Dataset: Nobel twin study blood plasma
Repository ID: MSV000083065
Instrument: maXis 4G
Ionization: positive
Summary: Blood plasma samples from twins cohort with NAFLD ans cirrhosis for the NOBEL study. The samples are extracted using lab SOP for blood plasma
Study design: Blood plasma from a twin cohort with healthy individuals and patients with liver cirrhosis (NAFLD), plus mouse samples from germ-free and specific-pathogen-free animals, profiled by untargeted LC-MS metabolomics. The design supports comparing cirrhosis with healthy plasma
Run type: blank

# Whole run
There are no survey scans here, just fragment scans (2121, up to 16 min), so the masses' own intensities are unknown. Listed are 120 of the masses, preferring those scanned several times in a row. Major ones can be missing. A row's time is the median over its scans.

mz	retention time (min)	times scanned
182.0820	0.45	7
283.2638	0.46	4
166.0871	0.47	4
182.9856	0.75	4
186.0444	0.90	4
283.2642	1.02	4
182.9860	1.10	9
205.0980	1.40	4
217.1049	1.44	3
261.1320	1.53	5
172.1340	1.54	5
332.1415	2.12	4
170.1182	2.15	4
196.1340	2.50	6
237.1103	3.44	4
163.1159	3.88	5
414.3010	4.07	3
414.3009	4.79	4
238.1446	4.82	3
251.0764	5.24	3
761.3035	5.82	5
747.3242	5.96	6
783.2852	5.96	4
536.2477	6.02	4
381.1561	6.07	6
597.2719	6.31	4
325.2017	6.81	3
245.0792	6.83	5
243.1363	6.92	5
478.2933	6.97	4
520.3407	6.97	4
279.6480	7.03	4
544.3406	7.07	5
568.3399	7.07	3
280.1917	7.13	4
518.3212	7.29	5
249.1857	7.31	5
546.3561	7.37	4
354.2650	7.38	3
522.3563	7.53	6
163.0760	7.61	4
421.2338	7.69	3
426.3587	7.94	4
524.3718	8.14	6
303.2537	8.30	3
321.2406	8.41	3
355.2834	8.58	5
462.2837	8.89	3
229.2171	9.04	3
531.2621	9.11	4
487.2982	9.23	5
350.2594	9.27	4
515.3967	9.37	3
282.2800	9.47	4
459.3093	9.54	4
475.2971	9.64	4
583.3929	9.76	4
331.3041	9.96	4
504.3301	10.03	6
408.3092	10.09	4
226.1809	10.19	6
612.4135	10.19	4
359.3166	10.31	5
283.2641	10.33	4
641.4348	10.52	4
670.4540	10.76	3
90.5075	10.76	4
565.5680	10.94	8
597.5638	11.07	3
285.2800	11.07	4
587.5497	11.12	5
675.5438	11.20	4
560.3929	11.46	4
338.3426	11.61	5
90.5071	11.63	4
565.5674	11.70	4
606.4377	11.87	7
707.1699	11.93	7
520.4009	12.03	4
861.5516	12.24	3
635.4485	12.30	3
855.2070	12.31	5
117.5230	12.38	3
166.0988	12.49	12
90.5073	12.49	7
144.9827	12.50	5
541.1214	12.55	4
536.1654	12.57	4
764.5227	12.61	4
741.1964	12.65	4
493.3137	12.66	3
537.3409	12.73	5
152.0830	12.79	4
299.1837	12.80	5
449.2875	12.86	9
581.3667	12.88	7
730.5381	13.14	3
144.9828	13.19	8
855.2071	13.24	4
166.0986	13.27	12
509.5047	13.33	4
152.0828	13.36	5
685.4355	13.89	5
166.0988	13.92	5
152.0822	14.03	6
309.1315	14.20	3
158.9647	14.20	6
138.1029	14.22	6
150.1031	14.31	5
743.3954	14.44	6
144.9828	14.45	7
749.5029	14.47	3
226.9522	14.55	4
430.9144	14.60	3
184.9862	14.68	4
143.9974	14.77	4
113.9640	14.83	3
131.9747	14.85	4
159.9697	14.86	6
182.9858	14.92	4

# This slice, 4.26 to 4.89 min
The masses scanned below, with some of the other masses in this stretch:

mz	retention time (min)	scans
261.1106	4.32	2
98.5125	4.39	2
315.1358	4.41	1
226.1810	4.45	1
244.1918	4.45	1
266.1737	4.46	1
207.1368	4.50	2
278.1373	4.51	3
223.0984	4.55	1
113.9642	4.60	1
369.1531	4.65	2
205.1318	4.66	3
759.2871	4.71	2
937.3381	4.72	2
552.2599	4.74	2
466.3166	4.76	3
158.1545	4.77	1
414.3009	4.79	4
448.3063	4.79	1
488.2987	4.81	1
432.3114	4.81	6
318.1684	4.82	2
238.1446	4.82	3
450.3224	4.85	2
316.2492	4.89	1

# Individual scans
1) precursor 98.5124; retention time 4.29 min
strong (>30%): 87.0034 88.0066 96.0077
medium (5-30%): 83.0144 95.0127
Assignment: Unknown.

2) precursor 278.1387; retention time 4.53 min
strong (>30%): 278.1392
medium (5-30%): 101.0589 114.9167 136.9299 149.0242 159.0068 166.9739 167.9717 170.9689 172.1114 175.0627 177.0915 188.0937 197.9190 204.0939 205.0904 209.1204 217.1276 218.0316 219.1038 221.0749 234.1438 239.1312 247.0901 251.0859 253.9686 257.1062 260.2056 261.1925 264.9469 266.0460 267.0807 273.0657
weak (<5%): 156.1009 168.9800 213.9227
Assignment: Tentative composition C15H20NO4+.

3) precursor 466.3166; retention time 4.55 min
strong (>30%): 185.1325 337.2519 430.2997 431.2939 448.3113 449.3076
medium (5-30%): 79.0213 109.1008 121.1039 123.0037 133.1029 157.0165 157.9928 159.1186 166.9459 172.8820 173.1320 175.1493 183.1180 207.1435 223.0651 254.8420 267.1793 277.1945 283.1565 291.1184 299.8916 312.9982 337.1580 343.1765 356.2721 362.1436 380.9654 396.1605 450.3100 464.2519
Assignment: Tentative composition C26H44NO6+. Much of the strong signal is not assigned to this ion.

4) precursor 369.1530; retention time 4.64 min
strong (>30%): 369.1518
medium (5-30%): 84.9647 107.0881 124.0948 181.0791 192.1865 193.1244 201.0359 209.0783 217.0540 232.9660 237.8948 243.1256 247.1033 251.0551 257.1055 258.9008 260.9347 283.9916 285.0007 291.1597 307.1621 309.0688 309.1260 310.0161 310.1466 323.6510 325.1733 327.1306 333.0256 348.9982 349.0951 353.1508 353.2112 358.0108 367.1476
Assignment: Tentative composition C16H26NaO8+. A better scan would help confirm this.

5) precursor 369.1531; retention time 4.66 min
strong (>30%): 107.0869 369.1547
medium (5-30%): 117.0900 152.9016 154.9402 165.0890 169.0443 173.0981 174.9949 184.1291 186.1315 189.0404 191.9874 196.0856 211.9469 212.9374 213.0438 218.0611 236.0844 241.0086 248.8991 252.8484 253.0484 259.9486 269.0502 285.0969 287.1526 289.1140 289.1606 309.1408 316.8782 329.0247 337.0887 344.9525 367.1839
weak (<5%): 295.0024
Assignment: Tentative composition C16H26NaO8+. A better scan would help confirm this.

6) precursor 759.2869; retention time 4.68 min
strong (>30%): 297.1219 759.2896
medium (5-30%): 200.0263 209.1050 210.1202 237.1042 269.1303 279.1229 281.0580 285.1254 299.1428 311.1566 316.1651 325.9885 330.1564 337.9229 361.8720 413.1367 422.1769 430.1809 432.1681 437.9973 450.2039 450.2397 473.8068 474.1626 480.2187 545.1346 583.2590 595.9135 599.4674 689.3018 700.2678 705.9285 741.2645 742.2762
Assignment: Tentative composition C39H43N4O12+. Another ion of the same compound would help confirm this.
Peak formulas, by exact mass: 209.1050: C9H13N4O2+; 237.1042: C15H13N2O+; 269.1303: C16H17N2O2+; 279.1229: C15H19O5+; 285.1254: C16H17N2O3+; 316.1651: C17H22N3O3+; 330.1564: C15H24NO7+; 413.1367: C21H21N2O7+; 430.1809: C30H24NO2+; 432.1681: C22H26NO8+; 450.2039: C25H28N3O5+; 450.2397: C26H32N3O4+; 474.1626: C20H28NO12+; 545.1346: C27H21N4O9+; 583.2590: C33H35N4O6+; 700.2678: C38H40N2O11+•; 759.2896: precursor

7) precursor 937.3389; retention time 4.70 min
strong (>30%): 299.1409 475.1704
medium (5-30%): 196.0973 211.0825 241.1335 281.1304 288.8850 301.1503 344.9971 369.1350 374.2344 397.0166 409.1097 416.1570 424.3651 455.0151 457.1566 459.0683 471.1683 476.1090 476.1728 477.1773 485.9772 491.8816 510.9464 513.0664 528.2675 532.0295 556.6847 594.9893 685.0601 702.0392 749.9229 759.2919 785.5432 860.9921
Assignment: Tentative composition C45H53N4O18+. Class: Tetrapyrroles and derivatives.
Candidates for C45H52N4O18 [M+H]+, with the chance of each: Bilirubin diglucuronide, C=CC1=C(C)C(=Cc2[nH]c(Cc3[nH]c(C=C4NC(=O)C(C)=C4C=C)c(C)c3CCC(=O)OC3OC(C(=O)O)C(O)C(O)C3O)c(CCC(=O)OC3OC(C(=O)O)C(O)C(O)C3O)c2C)NC1=O, p=0.22; C=CC1=C(C)C(=CC2=NC(Cc3[nH]c(C=C4NC(=O)C(C)=C4C=C)c(C)c3CCC(=O)OC3OC(C(=O)O)C(O)C(O)C3O)C(CCC(=O)OC3OC(C(=O)O)C(O)C(O)C3O)=C2C)NC1=O, p=0.04; something else, p=0.74
Peak formulas, by exact mass: 196.0973: C10H14NO3+; 241.1335: C15H17N2O+; 281.1304: C17H17N2O2+; 299.1409: C17H19N2O3+; 344.9971: C9H5N4O11+; 374.2344: C22H32NO4+; 416.1570: C18H26NO10+

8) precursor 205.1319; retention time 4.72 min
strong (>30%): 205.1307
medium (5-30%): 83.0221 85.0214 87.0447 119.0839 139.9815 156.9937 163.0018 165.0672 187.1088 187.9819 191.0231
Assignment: Tentative composition C10H18N2NaO+. A better scan would help confirm this.

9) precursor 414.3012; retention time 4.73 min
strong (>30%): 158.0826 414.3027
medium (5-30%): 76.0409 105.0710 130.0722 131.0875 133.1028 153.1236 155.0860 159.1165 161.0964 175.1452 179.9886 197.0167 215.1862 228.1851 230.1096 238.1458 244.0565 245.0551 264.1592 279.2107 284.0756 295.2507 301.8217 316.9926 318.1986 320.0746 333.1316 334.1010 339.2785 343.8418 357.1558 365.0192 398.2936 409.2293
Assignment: The ion is C26H40NO3+. A better scan would help confirm this.

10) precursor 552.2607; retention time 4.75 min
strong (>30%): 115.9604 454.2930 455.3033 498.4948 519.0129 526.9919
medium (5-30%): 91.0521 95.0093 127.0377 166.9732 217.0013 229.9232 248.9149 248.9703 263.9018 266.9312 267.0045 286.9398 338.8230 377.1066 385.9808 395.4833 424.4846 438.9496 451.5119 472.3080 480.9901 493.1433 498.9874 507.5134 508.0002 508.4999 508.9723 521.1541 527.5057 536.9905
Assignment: Tentative composition C26H43NNaO8S+. A better scan would help confirm this. Much of the strong signal is not assigned to this ion.

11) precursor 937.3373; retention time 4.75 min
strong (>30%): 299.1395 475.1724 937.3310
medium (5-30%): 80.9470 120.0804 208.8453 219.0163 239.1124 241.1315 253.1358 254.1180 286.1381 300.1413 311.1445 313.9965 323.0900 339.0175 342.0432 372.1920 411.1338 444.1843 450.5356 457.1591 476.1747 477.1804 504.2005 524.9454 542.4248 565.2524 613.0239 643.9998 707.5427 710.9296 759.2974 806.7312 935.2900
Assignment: Ion C45H53N4O18+, likely [M+H]+ of C45H52N4O18; structure open. Class: Tetrapyrroles and derivatives.
Candidates for C45H52N4O18 [M+H]+, with the chance of each: Bilirubin diglucuronide, C=CC1=C(C)C(=Cc2[nH]c(Cc3[nH]c(C=C4NC(=O)C(C)=C4C=C)c(C)c3CCC(=O)OC3OC(C(=O)O)C(O)C(O)C3O)c(CCC(=O)OC3OC(C(=O)O)C(O)C(O)C3O)c2C)NC1=O, p=0.22; C=CC1=C(C)C(=CC2=NC(Cc3[nH]c(C=C4NC(=O)C(C)=C4C=C)c(C)c3CCC(=O)OC3OC(C(=O)O)C(O)C(O)C3O)C(CCC(=O)OC3OC(C(=O)O)C(O)C(O)C3O)=C2C)NC1=O, p=0.08; something else, p=0.70
Peak formulas, by exact mass: 120.0804: C8H10N+; 253.1358: C16H17N2O+; 254.1180: C16H16NO2+; 299.1395: C17H19N2O3+; 323.0900: C14H15N2O7+; 342.0432: C8H12N3O12+; 372.1920: C20H26N3O4+; 613.0239: C25H13N2O17+; 937.3310: precursor

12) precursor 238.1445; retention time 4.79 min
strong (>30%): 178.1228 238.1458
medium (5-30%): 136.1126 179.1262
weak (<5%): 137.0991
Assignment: Ion C13H20NO3+, likely [M+H]+ of C13H19NO3; structure open. A better scan would help confirm this.
Peak formulas, by exact mass: 136.1126: C9H14N+; 178.1228: C11H16NO+ (loss of C2H4O2); 238.1458: precursor

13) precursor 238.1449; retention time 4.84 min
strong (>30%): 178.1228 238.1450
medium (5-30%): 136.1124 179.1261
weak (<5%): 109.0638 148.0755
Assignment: Ion C13H20NO3+, likely [M+H]+ of C13H19NO3; structure open.
Peak formulas, by exact mass: 136.1124: C9H14N+; 148.0755: C9H10NO+ (loss of C4H10O2); 178.1228: C11H16NO+ (loss of C2H4O2); 238.1450: precursor

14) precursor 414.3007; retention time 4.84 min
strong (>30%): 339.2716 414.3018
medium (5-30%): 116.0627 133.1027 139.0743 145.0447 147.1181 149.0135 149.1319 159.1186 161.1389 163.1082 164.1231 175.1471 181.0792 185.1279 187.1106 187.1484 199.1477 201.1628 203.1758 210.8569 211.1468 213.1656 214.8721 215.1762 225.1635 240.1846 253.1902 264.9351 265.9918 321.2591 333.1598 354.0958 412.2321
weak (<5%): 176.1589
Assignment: The ion is C26H40NO3+. May be an in-source fragment.

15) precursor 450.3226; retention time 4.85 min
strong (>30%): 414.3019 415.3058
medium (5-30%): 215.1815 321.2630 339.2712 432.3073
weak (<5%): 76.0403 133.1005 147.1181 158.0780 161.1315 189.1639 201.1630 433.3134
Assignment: [M+H]+ of C26H43NO5; best candidate, uncertain: glycodeoxycholic acid, CC(CCC(=O)NCC(=O)O)C1CCC2C3CCC4CC(O)CCC4(C)C3CC(O)C12C. Class: Steroids and steroid derivatives. A better scan would help confirm this.
Candidates for C26H43NO5 [M+H]+, with the chance of each: glycodeoxycholic acid, CC(CCC(=O)NCC(=O)O)C1CCC2C3CCC4CC(O)CCC4(C)C3CC(O)C12C, p=0.52; Glycohyodeoxycholic acid, CC(CCC(=O)NCC(=O)O)C1CCC2C3CC(O)C4CC(O)CCC4(C)C3CCC12C, p=0.08; something else, p=0.40
Peak formulas, by exact mass: 76.0403: C2H6NO2+; 147.1181: C11H15+; 321.2630: C17H37O5+; 339.2712: C24H35O+; 414.3019: C26H40NO3+ (loss of 2 H2O)

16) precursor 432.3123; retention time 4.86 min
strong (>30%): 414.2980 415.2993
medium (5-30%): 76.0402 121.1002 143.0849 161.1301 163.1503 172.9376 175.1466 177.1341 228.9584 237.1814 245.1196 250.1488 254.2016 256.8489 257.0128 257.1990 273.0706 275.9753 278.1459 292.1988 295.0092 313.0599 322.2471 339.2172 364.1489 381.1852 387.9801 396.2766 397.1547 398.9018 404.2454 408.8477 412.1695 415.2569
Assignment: Comes out with scan 15, and together they fit one molecule, C26H43NO5, as [M+H]+ there and [M+H-H2O]+ here. The ion is then C26H42NO4+.

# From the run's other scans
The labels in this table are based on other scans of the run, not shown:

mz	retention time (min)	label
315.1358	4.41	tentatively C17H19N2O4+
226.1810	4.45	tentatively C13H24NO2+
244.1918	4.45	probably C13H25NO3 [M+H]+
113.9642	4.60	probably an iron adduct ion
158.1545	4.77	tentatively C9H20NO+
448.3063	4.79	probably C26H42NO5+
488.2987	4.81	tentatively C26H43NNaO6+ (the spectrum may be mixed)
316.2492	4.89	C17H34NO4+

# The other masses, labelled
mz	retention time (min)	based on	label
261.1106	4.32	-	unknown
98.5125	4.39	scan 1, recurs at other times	unknown (perhaps background, or a peak's tail)
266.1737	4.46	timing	probably [M+Na]+ of the molecule that gives 244.1918 (C13H25NO3)
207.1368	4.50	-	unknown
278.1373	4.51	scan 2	tentatively C15H20NO4+
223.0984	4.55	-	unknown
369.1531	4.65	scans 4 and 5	tentatively C16H26NaO8+
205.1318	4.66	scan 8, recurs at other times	tentatively C10H18N2NaO+ (perhaps background, or a peak's tail)
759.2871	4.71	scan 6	tentatively C39H43N4O12+
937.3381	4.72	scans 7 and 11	probably C45H52N4O18 [M+H]+
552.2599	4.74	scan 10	tentatively C26H43NNaO8S+ (the spectrum may be mixed)
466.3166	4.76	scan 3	tentatively C26H44NO6+ (the spectrum may be mixed)
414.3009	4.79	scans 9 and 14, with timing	probably [M+H-2H2O]+ of the molecule that gives 450.3224 (tentatively glycodeoxycholic acid)
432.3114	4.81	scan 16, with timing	probably [M+H-H2O]+ of the molecule that gives 450.3224 (tentatively glycodeoxycholic acid)
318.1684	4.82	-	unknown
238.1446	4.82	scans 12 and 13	probably C13H19NO3 [M+H]+
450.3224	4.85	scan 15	tentatively glycodeoxycholic acid, C26H43NO5 [M+H]+

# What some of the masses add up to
- At 4.45 min, 2 masses probably come from one molecule, C13H25NO3: 244.1918 [M+H]+ and 266.1737 [M+Na]+.
- At 4.85 min, 3 masses probably come from one molecule, tentatively glycodeoxycholic acid (C26H43NO5): 450.3224 [M+H]+, 432.3114 [M+H-H2O]+ and 414.3009 [M+H-2H2O]+.